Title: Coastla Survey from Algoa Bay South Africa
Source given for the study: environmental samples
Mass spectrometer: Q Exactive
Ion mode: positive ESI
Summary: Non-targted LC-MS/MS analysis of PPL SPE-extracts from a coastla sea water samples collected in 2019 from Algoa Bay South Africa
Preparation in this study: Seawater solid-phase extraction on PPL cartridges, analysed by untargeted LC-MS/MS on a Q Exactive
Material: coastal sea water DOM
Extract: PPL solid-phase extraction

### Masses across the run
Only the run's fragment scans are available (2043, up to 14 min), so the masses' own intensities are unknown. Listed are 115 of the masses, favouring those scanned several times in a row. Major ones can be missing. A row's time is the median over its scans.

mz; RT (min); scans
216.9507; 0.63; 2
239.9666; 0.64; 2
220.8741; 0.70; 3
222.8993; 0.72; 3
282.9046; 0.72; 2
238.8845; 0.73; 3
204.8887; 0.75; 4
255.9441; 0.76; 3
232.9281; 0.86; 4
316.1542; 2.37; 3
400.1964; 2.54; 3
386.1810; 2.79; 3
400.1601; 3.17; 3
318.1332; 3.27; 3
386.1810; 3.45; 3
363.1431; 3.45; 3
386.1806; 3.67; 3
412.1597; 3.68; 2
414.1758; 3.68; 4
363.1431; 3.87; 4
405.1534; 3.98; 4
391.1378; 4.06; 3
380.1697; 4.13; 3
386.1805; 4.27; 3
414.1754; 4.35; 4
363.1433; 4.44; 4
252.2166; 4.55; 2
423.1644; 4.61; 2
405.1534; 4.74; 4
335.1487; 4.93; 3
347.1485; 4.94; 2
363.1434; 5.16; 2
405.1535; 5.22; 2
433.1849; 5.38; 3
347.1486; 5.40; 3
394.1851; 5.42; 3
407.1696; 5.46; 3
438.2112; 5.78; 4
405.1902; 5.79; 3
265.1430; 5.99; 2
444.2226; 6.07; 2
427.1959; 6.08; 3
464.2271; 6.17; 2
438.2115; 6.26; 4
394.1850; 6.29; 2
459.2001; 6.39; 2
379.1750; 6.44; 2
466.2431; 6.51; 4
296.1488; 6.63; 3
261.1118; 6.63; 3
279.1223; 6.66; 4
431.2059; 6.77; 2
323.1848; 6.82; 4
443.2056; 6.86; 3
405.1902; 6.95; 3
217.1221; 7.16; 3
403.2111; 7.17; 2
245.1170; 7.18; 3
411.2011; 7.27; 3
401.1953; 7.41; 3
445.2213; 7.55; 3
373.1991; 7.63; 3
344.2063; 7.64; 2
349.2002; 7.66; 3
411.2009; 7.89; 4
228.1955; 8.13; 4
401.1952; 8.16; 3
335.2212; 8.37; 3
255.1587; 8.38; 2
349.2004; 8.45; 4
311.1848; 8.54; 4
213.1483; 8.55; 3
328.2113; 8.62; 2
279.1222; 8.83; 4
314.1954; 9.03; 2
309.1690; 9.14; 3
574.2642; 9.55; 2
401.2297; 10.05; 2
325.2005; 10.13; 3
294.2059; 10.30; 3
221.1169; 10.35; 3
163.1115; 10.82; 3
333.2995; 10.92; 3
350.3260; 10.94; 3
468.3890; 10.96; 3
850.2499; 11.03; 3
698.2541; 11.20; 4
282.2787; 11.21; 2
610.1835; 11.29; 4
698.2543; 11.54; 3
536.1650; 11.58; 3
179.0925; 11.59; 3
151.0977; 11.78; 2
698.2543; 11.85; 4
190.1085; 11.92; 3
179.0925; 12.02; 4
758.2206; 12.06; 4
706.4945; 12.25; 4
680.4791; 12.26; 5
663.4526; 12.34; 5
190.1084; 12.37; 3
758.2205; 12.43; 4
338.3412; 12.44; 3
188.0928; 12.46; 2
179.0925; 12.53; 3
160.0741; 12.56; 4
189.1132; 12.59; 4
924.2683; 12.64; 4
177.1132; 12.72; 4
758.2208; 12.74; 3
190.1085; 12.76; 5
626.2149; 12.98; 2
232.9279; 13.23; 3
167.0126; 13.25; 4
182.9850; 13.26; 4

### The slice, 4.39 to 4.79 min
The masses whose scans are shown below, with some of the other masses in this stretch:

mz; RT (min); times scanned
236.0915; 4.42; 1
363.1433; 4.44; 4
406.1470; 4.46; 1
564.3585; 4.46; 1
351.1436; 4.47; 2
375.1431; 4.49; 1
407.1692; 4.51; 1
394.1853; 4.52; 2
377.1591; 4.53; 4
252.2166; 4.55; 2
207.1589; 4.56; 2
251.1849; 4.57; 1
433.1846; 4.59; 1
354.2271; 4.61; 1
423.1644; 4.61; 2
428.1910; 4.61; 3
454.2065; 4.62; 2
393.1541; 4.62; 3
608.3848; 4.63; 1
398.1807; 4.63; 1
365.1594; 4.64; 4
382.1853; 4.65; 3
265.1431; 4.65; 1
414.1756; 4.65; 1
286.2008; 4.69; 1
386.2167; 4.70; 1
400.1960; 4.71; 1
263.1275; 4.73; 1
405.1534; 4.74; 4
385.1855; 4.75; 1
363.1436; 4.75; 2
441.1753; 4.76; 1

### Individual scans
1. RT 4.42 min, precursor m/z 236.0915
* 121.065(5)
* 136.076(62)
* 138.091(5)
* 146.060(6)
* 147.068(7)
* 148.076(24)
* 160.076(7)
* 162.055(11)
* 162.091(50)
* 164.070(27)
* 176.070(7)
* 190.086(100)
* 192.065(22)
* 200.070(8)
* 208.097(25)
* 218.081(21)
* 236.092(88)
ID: Ion C12H14NO4+, likely [M+H]+ of C12H13NO4; structure open. (p = 0.71).
Peaks: 236.092 = C12H14NO4+ (precursor) | 218.081 = C12H12NO3+ (loss of H2O) | 208.097 = C11H14NO3+ (loss of CO) | 200.070 = C12H10NO2+ (loss of 2 H2O) | 192.065 = C10H10NO3+ (loss of C2H4O) | 190.086 = C11H12NO2+ (loss of CH2O2) | 176.070 = C10H10NO2+ (loss of C2H4O2) | 164.070 = C9H10NO2+ (loss of C3H4O2) | 162.091 = C10H12NO+ (loss of C2H2O3) | 162.055 = C9H8NO2+ (loss of C3H6O2) | 160.076 = C10H10NO+ (loss of C2H4O3) | 148.076 = C9H10NO+ (loss of C3H4O3) | 146.060 = C9H8NO+ (loss of C3H6O3) | 138.091 = C8H12NO+ (loss of C4H2O3) | 136.076 = C8H10NO+ (loss of C4H4O3) | 121.065 = C8H9O+ (loss of C4H5NO3)
Candidates for C12H13NO4 [M+H]+, with the chance of each: 4-(4-methoxy-2-methylanilino)-4-oxobut-2-enoic acid, COc1ccc(NC(=O)C=CC(=O)O)c(C)c1: 28% | not listed: 72%

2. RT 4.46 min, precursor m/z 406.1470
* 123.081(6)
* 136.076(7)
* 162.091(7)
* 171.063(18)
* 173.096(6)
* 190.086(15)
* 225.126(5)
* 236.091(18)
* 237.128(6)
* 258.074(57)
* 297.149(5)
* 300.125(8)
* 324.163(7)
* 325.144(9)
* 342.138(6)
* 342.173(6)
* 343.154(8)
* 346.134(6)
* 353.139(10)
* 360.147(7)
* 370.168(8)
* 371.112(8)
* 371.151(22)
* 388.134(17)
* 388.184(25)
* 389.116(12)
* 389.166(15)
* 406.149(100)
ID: Composition C18H25NNaO8+; not identified further. Another ion of the same compound would help confirm this.

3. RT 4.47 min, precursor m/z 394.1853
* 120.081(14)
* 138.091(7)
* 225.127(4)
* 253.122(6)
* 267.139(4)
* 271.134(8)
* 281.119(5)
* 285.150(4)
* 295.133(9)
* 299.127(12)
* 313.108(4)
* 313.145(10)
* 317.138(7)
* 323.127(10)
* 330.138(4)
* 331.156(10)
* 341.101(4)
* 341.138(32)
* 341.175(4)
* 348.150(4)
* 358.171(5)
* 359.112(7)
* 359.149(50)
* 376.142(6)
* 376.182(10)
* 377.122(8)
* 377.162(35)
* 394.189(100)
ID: Composition C20H28NO7+; not identified further.

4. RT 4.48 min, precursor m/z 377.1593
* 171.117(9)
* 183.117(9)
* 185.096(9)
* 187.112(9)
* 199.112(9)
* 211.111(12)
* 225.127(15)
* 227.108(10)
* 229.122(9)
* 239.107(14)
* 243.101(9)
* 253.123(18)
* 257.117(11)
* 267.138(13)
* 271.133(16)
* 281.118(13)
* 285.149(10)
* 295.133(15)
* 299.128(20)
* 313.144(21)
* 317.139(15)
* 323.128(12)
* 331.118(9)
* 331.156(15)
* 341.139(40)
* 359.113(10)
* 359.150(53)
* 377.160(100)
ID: Composition C20H25O7+; not identified further. (p = 1.00).
Peaks: 377.160 = C20H25O7+ (precursor) | 359.150 = C20H23O6+ (loss of H2O) | 341.139 = C20H21O5+ (loss of 2 H2O) | 331.118 = C18H19O6+ (loss of C2H6O) | 323.128 = C20H19O4+ (loss of 3 H2O) | 317.139 = C18H21O5+ (loss of C2H4O2) | 313.144 = C19H21O4+ (loss of CH2O2 + H2O) | 299.128 = C18H19O4+ (loss of C2H6O3) | 295.133 = C19H19O3+ | 285.149 = C18H21O3+ (loss of C2H4O4) | 281.118 = C18H17O3+ | 271.133 = C17H19O3+ (loss of C3H6O4) | 267.138 = C18H19O2+ (loss of C2H6O5) | 257.117 = C16H17O3+ (loss of C4H8O4) | 253.123 = C17H17O2+ (loss of C3H8O5) | 239.107 = C16H15O2+ (loss of C4H10O5) | 229.122 = C15H17O2+ (loss of C5H8O5) | 227.108 = C15H15O2+ (loss of C5H10O5) | 225.127 = C16H17O+ (loss of C4H8O6) | 199.112 = C14H15O+ (loss of C6H10O6) | 187.112 = C13H15O+ (loss of C7H10O6) | 185.096 = C13H13O+ (loss of C7H12O6) | 183.117 = C14H15+ (loss of C6H10O7) | 171.117 = C13H15+

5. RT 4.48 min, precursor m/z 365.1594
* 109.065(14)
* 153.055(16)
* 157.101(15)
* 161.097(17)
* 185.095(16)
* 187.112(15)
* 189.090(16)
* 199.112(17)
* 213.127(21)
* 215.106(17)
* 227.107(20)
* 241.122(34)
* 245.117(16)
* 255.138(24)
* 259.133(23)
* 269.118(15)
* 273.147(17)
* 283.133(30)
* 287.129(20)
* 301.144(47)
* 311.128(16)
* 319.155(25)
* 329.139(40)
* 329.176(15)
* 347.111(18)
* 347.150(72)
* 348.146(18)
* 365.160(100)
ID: Composition C19H25O7+; not identified further. (p = 1.00).
Peaks: 365.160 = C19H25O7+ (precursor) | 347.150 = C19H23O6+ (loss of H2O) | 329.139 = C19H21O5+ (loss of 2 H2O) | 319.155 = C18H23O5+ (loss of CH2O2) | 311.128 = C19H19O4+ (loss of 3 H2O) | 301.144 = C18H21O4+ (loss of CH2O2 + H2O) | 287.129 = C17H19O4+ (loss of C2H6O3) | 283.133 = C18H19O3+ | 269.118 = C17H17O3+ | 259.133 = C16H19O3+ (loss of C3H6O4) | 255.138 = C17H19O2+ (loss of C2H6O5) | 245.117 = C15H17O3+ (loss of C4H8O4) | 241.122 = C16H17O2+ (loss of C3H8O5) | 227.107 = C15H15O2+ (loss of C4H10O5) | 215.106 = C14H15O2+ (loss of C5H10O5) | 213.127 = C15H17O+ (loss of C4H8O6) | 199.112 = C14H15O+ (loss of C5H10O6) | 187.112 = C13H15O+ (loss of C6H10O6) | 161.097 = C11H13O+ | 157.101 = C12H13+ | 153.055 = C8H9O3+ | 109.065 = C7H9O+

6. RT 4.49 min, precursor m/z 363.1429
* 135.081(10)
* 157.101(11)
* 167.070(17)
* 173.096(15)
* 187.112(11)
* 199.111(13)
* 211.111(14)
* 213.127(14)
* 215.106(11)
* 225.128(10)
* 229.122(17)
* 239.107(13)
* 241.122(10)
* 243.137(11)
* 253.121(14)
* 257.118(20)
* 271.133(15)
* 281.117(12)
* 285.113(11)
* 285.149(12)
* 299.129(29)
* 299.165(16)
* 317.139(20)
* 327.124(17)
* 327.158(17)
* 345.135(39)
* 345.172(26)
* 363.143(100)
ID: Ion C19H23O7+, likely [M+H]+ of C19H22O7; structure open. (p = 0.80).
Peaks: 363.143 = C19H23O7+ (precursor) | 345.135 = C19H21O6+ (loss of H2O) | 327.124 = C19H19O5+ (loss of 2 H2O) | 317.139 = C18H21O5+ (loss of CH2O2) | 299.129 = C18H19O4+ (loss of CH2O2 + H2O) | 285.149 = C18H21O3+ (loss of CH2O4) | 285.113 = C17H17O4+ (loss of C2H6O3) | 281.117 = C18H17O3+ | 271.133 = C17H19O3+ (loss of C2H4O4) | 257.118 = C16H17O3+ (loss of C3H6O4) | 241.122 = C16H17O2+ (loss of C3H6O5) | 239.107 = C16H15O2+ (loss of C3H8O5) | 229.122 = C15H17O2+ (loss of C4H6O5) | 225.128 = C16H17O+ (loss of C3H6O6) | 215.106 = C14H15O2+ (loss of C5H8O5) | 199.111 = C14H15O+ (loss of C5H8O6) | 187.112 = C13H15O+ (loss of C6H8O6) | 173.096 = C12H13O+ (loss of C7H10O6) | 167.070 = C9H11O3+ (loss of C10H12O4) | 157.101 = C12H13+
Candidates for C19H22O7 [M+H]+, with the chance of each: Nagilactone C, CC(C)c1oc(=O)cc2c1C(O)C1OC(=O)C3(C)C(O)C4OC4C2(C)C13: 15% | not listed: 85%

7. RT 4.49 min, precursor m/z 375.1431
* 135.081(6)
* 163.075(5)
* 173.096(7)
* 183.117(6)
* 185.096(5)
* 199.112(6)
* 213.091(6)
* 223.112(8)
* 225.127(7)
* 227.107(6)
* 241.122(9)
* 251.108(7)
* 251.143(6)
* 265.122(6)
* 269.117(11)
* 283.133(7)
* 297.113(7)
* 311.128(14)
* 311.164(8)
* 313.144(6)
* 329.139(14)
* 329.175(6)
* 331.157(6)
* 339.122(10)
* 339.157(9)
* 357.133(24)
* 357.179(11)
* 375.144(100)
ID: Composition C20H23O7+; not identified further. (p = 0.99).
Peaks: 375.144 = C20H23O7+ (precursor) | 357.133 = C20H21O6+ (loss of H2O) | 339.122 = C20H19O5+ (loss of 2 H2O) | 329.139 = C19H21O5+ (loss of CH2O2) | 313.144 = C19H21O4+ (loss of CH2O3) | 311.128 = C19H19O4+ (loss of CH2O2 + H2O) | 297.113 = C18H17O4+ (loss of C2H6O3) | 283.133 = C18H19O3+ (loss of C2H4O4) | 269.117 = C17H17O3+ (loss of C3H6O4) | 251.143 = C18H19O+ (loss of C2H4O6) | 251.108 = C17H15O2+ (loss of C3H8O5) | 241.122 = C16H17O2+ (loss of C4H6O5) | 227.107 = C15H15O2+ (loss of C5H8O5) | 225.127 = C16H17O+ (loss of C4H6O6) | 223.112 = C16H15O+ (loss of C4H8O6) | 213.091 = C14H13O2+ (loss of C6H10O5) | 199.112 = C14H15O+ (loss of C6H8O6) | 185.096 = C13H13O+ (loss of C7H10O6) | 183.117 = C14H15+ (loss of C6H8O7) | 173.096 = C12H13O+ | 163.075 = C10H11O2+

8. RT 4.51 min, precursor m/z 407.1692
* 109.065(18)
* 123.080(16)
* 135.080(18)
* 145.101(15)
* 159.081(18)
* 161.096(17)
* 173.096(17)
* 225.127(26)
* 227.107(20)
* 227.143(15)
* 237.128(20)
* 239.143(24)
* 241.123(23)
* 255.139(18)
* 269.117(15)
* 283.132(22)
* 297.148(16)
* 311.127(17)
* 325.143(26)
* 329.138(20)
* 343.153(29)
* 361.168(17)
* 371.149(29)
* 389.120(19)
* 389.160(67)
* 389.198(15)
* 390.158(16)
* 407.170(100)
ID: Ion C21H27O8+, likely [M+H]+ of C21H26O8; structure open. (p = 0.88).
Peaks: 407.170 = C21H27O8+ (precursor) | 389.160 = C21H25O7+ (loss of H2O) | 371.149 = C21H23O6+ (loss of 2 H2O) | 325.143 = C20H21O4+ | 269.117 = C17H17O3+ (loss of C4H10O5) | 255.139 = C17H19O2+ (loss of C4H8O6) | 241.123 = C16H17O2+ (loss of C5H10O6) | 239.143 = C17H19O+ (loss of C4H8O7) | 237.128 = C17H17O+ (loss of C4H10O7) | 227.143 = C16H19O+ (loss of C5H8O7) | 227.107 = C15H15O2+ (loss of C6H12O6) | 225.127 = C16H17O+ (loss of C5H10O7) | 173.096 = C12H13O+ | 161.096 = C11H13O+ | 159.081 = C11H11O+ | 123.080 = C8H11O+ | 109.065 = C7H9O+
Candidates for C21H26O8 [M+H]+, with the chance of each: CC1=CC(=O)C(O)C2(C)C1CC1OC(=O)CC3(O)C4(C)OCC13C2C(=CO)C4O: 6% | C=C1C(O)C2(O)OCC34C(CC5C(C)=CC(=O)C(O)C5(C)C23)OC(=O)C(OC)C14: 4% | not listed: 90%

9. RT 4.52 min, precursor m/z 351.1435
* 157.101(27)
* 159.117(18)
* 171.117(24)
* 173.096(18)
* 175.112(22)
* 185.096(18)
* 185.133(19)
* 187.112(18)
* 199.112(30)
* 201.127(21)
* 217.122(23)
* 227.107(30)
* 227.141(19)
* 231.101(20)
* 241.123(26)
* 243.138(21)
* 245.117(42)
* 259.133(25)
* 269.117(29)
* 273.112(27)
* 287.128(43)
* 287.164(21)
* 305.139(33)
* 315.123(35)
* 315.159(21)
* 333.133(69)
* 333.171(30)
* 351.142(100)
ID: Precursor loses H2O to 333.133, 2 H2O to 315.123, CH2O2 to 305.139, CH2O2 + H2O to 287.128. Small ions: 171.117 C13H15+, 159.117 C12H15+, 157.101 C12H13+.

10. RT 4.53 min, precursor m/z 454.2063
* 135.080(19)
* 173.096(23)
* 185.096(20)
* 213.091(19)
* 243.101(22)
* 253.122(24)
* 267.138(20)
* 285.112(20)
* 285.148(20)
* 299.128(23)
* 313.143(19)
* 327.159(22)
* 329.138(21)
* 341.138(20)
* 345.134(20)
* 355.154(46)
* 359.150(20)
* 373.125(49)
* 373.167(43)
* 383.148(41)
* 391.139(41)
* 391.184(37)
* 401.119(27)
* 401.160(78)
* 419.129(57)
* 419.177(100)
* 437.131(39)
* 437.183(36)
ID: Composition C22H32NO9+; not identified further. (p = 0.99).
Peaks: 401.160 = C22H25O7+ (loss of 2 H2O + NH3) | 391.184 = C17H29NO9+• | 391.139 = C20H23O8+ | 359.150 = C20H23O6+ | 355.154 = C21H23O5+ | 345.134 = C19H21O6+ | 329.138 = C19H21O5+ | 327.159 = C20H23O4+ | 313.143 = C19H21O4+ | 243.101 = C15H15O3+ | 213.091 = C14H13O2+ | 185.096 = C13H13O+ | 173.096 = C12H13O+

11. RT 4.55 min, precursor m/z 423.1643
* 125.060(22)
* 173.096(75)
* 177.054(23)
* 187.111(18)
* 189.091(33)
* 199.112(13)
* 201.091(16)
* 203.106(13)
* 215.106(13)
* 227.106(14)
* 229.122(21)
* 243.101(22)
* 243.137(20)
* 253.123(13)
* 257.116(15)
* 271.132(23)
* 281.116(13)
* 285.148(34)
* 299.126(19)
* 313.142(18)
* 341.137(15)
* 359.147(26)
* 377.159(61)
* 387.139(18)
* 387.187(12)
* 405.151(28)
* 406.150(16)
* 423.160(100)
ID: Precursor loses CH2O2 to 377.159, C6H12O6 to 243.101. Small ions: 125.060 C7H9O2+.

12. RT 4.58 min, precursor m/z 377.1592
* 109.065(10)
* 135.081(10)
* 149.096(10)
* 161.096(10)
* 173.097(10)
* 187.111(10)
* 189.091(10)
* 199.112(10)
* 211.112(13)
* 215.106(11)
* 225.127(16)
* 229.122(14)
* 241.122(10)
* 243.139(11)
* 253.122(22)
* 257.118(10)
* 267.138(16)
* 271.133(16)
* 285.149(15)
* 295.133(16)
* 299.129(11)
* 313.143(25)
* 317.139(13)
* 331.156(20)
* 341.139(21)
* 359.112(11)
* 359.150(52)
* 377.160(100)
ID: Composition C20H25O7+; not identified further. (p = 1.00).
Peaks: 377.160 = C20H25O7+ (precursor) | 359.150 = C20H23O6+ (loss of H2O) | 341.139 = C20H21O5+ (loss of 2 H2O) | 331.156 = C19H23O5+ (loss of CH2O2) | 317.139 = C18H21O5+ (loss of C2H4O2) | 313.143 = C19H21O4+ (loss of CH2O2 + H2O) | 299.129 = C18H19O4+ (loss of C2H6O3) | 295.133 = C19H19O3+ | 285.149 = C18H21O3+ (loss of C2H4O4) | 271.133 = C17H19O3+ (loss of C3H6O4) | 267.138 = C18H19O2+ (loss of C2H6O5) | 257.118 = C16H17O3+ (loss of C4H8O4) | 253.122 = C17H17O2+ (loss of C3H8O5) | 243.139 = C16H19O2+ (loss of C4H6O5) | 241.122 = C16H17O2+ (loss of C4H8O5) | 225.127 = C16H17O+ (loss of C4H8O6) | 211.112 = C15H15O+ (loss of C5H10O6) | 199.112 = C14H15O+ (loss of C6H10O6) | 189.091 = C12H13O2+ (loss of C8H12O5) | 187.111 = C13H15O+ (loss of C7H10O6) | 173.097 = C12H13O+ | 161.096 = C11H13O+ | 149.096 = C10H13O+ | 109.065 = C7H9O+

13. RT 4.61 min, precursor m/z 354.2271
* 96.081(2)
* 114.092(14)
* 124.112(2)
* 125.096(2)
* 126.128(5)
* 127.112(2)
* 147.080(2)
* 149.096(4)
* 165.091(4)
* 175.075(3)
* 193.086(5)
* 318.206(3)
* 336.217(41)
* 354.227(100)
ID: Ion C19H32NO5+, likely [M+H]+ of C19H31NO5; structure open. (p = 0.96).
Peaks: 354.227 = C19H32NO5+ (precursor) | 336.217 = C19H30NO4+ (loss of H2O) | 193.086 = C11H13O3+ (loss of C8H19NO2) | 175.075 = C11H11O2+ | 165.091 = C10H13O2+ (loss of C9H19NO3) | 149.096 = C10H13O+ | 147.080 = C10H11O+ | 127.112 = C8H15O+ | 126.128 = C8H16N+ | 125.096 = C8H13O+ | 124.112 = C8H14N+ | 114.092 = C6H12NO+ | 96.081 = C6H10N+

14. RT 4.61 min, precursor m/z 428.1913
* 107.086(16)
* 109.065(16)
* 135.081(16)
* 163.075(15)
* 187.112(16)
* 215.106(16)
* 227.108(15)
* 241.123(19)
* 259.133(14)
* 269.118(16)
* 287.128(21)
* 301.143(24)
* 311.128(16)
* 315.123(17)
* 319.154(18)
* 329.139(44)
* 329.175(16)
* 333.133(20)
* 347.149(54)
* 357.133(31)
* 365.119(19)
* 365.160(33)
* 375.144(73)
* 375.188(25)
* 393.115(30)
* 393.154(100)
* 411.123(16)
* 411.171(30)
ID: Ion C20H30NO9+, likely [M+NH4]+ of C20H26O9; structure open. (p = 0.95).
Peaks: 393.154 = C20H25O8+ (loss of H2O + NH3) | 375.144 = C20H23O7+ (loss of 2 H2O + NH3) | 365.160 = C19H25O7+ (loss of CH5NO2) | 347.149 = C19H23O6+ | 333.133 = C18H21O6+ | 329.139 = C19H21O5+ | 319.154 = C18H23O5+ (loss of C2H7NO4) | 315.123 = C18H19O5+ | 311.128 = C19H19O4+ | 301.143 = C18H21O4+ | 287.128 = C17H19O4+ | 269.118 = C17H17O3+ | 259.133 = C16H19O3+ (loss of C4H11NO6) | 227.108 = C15H15O2+ | 215.106 = C14H15O2+ | 187.112 = C13H15O+ | 163.075 = C10H11O2+ | 109.065 = C7H9O+ | 107.086 = C8H11+

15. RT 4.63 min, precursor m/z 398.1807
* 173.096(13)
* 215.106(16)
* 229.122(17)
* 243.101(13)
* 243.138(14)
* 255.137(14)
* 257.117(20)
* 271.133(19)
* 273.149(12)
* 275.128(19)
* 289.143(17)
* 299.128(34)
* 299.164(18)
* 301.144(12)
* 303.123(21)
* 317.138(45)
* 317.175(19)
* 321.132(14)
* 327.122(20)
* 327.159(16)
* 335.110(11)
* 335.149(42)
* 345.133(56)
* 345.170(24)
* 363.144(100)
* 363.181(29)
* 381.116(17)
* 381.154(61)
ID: Ion C19H28NO8+, likely [M+NH4]+ of C19H24O8; structure open. (p = 0.98).
Peaks: 381.154 = C19H25O8+ (loss of NH3) | 363.144 = C19H23O7+ (loss of H2O + NH3) | 345.133 = C19H21O6+ (loss of 2 H2O + NH3) | 335.149 = C18H23O6+ (loss of CH5NO2) | 327.122 = C19H19O5+ | 317.138 = C18H21O5+ | 303.123 = C17H19O5+ | 301.144 = C18H21O4+ | 299.128 = C18H19O4+ | 275.128 = C16H19O4+ (loss of C3H9NO4) | 273.149 = C17H21O3+ (loss of C2H7NO5) | 271.133 = C17H19O3+ | 257.117 = C16H17O3+ | 243.138 = C16H19O2+ (loss of C3H9NO6) | 229.122 = C15H17O2+ (loss of C4H11NO6) | 215.106 = C14H15O2+ (loss of C5H13NO6) | 173.096 = C12H13O+

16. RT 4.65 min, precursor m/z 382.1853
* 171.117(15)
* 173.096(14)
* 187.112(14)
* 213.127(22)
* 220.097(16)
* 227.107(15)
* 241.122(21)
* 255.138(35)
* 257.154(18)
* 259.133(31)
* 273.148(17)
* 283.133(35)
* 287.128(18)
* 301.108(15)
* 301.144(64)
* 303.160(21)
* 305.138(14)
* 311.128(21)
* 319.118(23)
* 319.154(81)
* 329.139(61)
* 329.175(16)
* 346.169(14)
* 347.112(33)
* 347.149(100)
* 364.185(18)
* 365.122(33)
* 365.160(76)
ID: Ion C19H28NO7+, likely [M+NH4]+ of C19H24O7; structure open. (p = 0.96).
Peaks: 365.160 = C19H25O7+ (loss of NH3) | 347.149 = C19H23O6+ (loss of H2O + NH3) | 329.139 = C19H21O5+ (loss of 2 H2O + NH3) | 319.154 = C18H23O5+ (loss of CH5NO2) | 319.118 = C17H19O6+ | 311.128 = C19H19O4+ | 305.138 = C17H21O5+ (loss of C2H7NO2) | 303.160 = C18H23O4+ (loss of CH5NO3) | 301.144 = C18H21O4+ | 301.108 = C17H17O5+ | 287.128 = C17H19O4+ | 283.133 = C18H19O3+ | 273.148 = C17H21O3+ (loss of C2H7NO4) | 259.133 = C16H19O3+ (loss of C3H9NO4) | 257.154 = C17H21O2+ (loss of C2H7NO5) | 255.138 = C17H19O2+ | 241.122 = C16H17O2+ | 220.097 = C12H14NO3+ (loss of C7H14O4) | 213.127 = C15H17O+ (loss of C4H11NO6) | 187.112 = C13H15O+ (loss of C6H13NO6) | 173.096 = C12H13O+ | 171.117 = C13H15+

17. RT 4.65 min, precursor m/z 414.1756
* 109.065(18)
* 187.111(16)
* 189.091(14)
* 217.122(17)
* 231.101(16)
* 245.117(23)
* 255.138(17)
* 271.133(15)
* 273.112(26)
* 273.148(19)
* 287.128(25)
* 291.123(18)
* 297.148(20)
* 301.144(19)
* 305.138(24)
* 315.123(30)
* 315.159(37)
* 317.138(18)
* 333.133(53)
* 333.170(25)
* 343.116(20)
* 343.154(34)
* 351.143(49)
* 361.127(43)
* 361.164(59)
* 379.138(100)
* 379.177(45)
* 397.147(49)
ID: Ion C19H28NO9+, likely [M+NH4]+ of C19H24O9; structure open.

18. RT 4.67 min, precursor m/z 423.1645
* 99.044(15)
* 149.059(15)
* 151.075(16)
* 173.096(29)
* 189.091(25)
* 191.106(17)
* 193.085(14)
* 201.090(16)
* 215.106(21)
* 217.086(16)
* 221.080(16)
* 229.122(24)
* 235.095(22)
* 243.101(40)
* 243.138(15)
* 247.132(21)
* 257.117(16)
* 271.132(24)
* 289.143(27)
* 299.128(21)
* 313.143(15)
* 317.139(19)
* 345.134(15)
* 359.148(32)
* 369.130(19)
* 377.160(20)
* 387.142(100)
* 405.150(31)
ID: Ion C21H27O9+, likely [M+H]+ of C21H26O9; structure open. (p = 0.86).
Peaks: 377.160 = C20H25O7+ (loss of CH2O2) | 345.134 = C19H21O6+ (loss of C2H6O3) | 317.139 = C18H21O5+ (loss of C3H6O4) | 313.143 = C19H21O4+ (loss of C2H6O5) | 299.128 = C18H19O4+ (loss of C3H8O5) | 289.143 = C17H21O4+ (loss of C4H6O5) | 257.117 = C16H17O3+ (loss of C5H10O6) | 247.132 = C15H19O3+ (loss of C6H8O6) | 243.138 = C16H19O2+ (loss of C5H8O7) | 243.101 = C15H15O3+ (loss of C6H12O6) | 217.086 = C13H13O3+ | 215.106 = C14H15O2+ | 193.085 = C11H13O3+ | 191.106 = C12H15O2+ | 189.091 = C12H13O2+ | 173.096 = C12H13O+ | 151.075 = C9H11O2+ | 149.059 = C9H9O2+ | 99.044 = C5H7O2+

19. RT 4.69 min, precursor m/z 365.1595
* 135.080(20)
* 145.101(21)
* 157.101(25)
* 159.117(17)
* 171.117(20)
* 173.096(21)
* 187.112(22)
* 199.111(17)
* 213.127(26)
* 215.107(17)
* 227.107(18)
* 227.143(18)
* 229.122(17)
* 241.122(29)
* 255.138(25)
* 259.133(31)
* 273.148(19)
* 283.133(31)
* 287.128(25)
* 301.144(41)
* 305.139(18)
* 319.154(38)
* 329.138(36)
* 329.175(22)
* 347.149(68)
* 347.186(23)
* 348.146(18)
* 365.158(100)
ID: Composition C19H25O7+; not identified further. (p = 1.00).
Peaks: 365.158 = C19H25O7+ (precursor) | 347.149 = C19H23O6+ (loss of H2O) | 329.138 = C19H21O5+ (loss of 2 H2O) | 319.154 = C18H23O5+ (loss of CH2O2) | 305.139 = C17H21O5+ (loss of C2H4O2) | 301.144 = C18H21O4+ (loss of CH2O2 + H2O) | 287.128 = C17H19O4+ (loss of C2H6O3) | 283.133 = C18H19O3+ | 273.148 = C17H21O3+ (loss of C2H4O4) | 259.133 = C16H19O3+ (loss of C3H6O4) | 255.138 = C17H19O2+ (loss of C2H6O5) | 241.122 = C16H17O2+ (loss of C3H8O5) | 227.143 = C16H19O+ (loss of C3H6O6) | 227.107 = C15H15O2+ (loss of C4H10O5) | 215.107 = C14H15O2+ (loss of C5H10O5) | 213.127 = C15H17O+ (loss of C4H8O6) | 199.111 = C14H15O+ (loss of C5H10O6) | 187.112 = C13H15O+ (loss of C6H10O6) | 173.096 = C12H13O+ (loss of C7H12O6) | 171.117 = C13H15+ (loss of C6H10O7) | 159.117 = C12H15+ | 157.101 = C12H13+

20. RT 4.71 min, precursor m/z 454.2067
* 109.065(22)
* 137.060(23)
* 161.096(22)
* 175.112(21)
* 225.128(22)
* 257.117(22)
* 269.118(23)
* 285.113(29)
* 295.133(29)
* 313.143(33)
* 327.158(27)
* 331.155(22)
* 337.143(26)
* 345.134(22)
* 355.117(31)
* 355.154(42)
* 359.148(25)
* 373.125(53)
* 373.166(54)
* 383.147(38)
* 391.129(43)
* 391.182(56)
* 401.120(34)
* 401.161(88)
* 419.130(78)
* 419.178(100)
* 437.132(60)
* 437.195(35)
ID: Ion C22H32NO9+, likely [M+NH4]+ of C22H28O9; structure open.

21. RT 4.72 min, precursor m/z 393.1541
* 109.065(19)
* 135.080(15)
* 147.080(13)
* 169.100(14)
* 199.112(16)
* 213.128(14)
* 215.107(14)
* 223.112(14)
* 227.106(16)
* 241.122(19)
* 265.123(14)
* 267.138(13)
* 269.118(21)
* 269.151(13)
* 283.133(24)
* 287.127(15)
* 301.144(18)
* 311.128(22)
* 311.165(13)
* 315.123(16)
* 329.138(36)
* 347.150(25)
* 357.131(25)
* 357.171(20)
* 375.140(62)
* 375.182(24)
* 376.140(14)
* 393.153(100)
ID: Precursor loses CH2O2 to 347.150, CH2O2 + H2O to 329.138. Small ions: 109.065 C7H9O+.

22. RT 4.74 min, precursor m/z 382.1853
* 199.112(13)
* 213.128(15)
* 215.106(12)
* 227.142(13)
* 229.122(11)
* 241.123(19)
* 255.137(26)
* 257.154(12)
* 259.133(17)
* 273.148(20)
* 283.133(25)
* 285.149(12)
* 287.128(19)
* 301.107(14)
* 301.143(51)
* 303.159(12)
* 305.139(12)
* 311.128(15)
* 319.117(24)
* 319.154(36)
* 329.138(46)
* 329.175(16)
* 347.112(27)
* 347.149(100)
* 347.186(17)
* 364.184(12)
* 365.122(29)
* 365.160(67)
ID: Ion C19H28NO7+, likely [M+NH4]+ of C19H24O7; structure open. (p = 0.97).
Peaks: 365.160 = C19H25O7+ (loss of NH3) | 347.149 = C19H23O6+ (loss of H2O + NH3) | 329.138 = C19H21O5+ (loss of 2 H2O + NH3) | 319.154 = C18H23O5+ (loss of CH5NO2) | 311.128 = C19H19O4+ | 305.139 = C17H21O5+ (loss of C2H7NO2) | 303.159 = C18H23O4+ (loss of CH5NO3) | 301.143 = C18H21O4+ | 301.107 = C17H17O5+ | 287.128 = C17H19O4+ | 285.149 = C18H21O3+ | 283.133 = C18H19O3+ | 273.148 = C17H21O3+ (loss of C2H7NO4) | 259.133 = C16H19O3+ (loss of C3H9NO4) | 257.154 = C17H21O2+ (loss of C2H7NO5) | 241.123 = C16H17O2+ | 229.122 = C15H17O2+ (loss of C4H11NO5) | 215.106 = C14H15O2+ (loss of C5H13NO5) | 213.128 = C15H17O+ (loss of C4H11NO6) | 199.112 = C14H15O+ (loss of C5H13NO6)

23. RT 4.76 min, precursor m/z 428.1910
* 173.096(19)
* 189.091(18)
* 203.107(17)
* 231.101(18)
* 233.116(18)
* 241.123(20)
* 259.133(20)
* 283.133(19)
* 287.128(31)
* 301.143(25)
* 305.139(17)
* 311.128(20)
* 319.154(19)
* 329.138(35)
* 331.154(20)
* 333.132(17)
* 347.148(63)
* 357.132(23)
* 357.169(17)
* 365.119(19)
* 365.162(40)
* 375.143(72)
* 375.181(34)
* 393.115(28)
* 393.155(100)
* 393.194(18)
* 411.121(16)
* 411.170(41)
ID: Ion C20H30NO9+, likely [M+NH4]+ of C20H26O9; structure open. (p = 0.93).
Peaks: 393.155 = C20H25O8+ (loss of H2O + NH3) | 331.154 = C19H23O5+ | 319.154 = C18H23O5+ (loss of C2H7NO4) | 311.128 = C19H19O4+ | 305.139 = C17H21O5+ (loss of C3H9NO4) | 287.128 = C17H19O4+ | 283.133 = C18H19O3+ | 259.133 = C16H19O3+ (loss of C4H11NO6) | 231.101 = C14H15O3+ (loss of C6H15NO6) | 203.107 = C13H15O2+ | 189.091 = C12H13O2+ | 173.096 = C12H13O+

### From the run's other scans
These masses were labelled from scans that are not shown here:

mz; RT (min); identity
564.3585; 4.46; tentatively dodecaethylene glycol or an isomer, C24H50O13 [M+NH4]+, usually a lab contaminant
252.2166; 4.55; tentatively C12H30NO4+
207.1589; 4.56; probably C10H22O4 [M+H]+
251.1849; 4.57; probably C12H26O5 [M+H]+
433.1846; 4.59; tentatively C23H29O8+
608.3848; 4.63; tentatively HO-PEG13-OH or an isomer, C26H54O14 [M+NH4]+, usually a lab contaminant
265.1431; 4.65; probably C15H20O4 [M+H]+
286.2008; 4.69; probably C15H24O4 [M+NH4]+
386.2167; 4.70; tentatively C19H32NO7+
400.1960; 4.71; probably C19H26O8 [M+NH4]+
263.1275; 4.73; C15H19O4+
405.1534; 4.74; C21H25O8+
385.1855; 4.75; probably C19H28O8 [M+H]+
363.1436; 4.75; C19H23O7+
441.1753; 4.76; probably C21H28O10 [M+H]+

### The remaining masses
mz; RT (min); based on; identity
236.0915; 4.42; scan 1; probably C12H13NO4 [M+H]+
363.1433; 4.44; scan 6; probably C19H22O7 [M+H]+
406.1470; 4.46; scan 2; probably C18H25NNaO8+
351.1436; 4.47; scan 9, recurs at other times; not assigned (perhaps background, or a peak's tail)
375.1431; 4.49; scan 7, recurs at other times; C20H23O7+ (perhaps background, or a peak's tail)
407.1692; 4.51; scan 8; probably C21H26O8 [M+H]+
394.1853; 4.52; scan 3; probably C20H28NO7+
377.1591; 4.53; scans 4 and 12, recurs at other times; C20H25O7+ (perhaps background, or a peak's tail)
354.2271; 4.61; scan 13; probably C19H31NO5 [M+H]+
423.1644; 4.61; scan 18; probably C21H26O9 [M+H]+
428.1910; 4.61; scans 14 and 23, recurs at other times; probably C20H26O9 [M+NH4]+ (perhaps background, or a peak's tail)
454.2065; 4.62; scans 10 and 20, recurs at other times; probably C22H28O9 [M+NH4]+ (perhaps background, or a peak's tail)
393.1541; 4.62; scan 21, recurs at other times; not assigned (perhaps background, or a peak's tail)
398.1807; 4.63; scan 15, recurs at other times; probably C19H24O8 [M+NH4]+ (perhaps background, or a peak's tail)
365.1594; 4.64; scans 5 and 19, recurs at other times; C19H25O7+ (perhaps background, or a peak's tail)
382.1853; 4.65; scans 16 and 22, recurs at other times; probably C19H24O7 [M+NH4]+ (perhaps background, or a peak's tail)
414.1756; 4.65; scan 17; probably C19H24O9 [M+NH4]+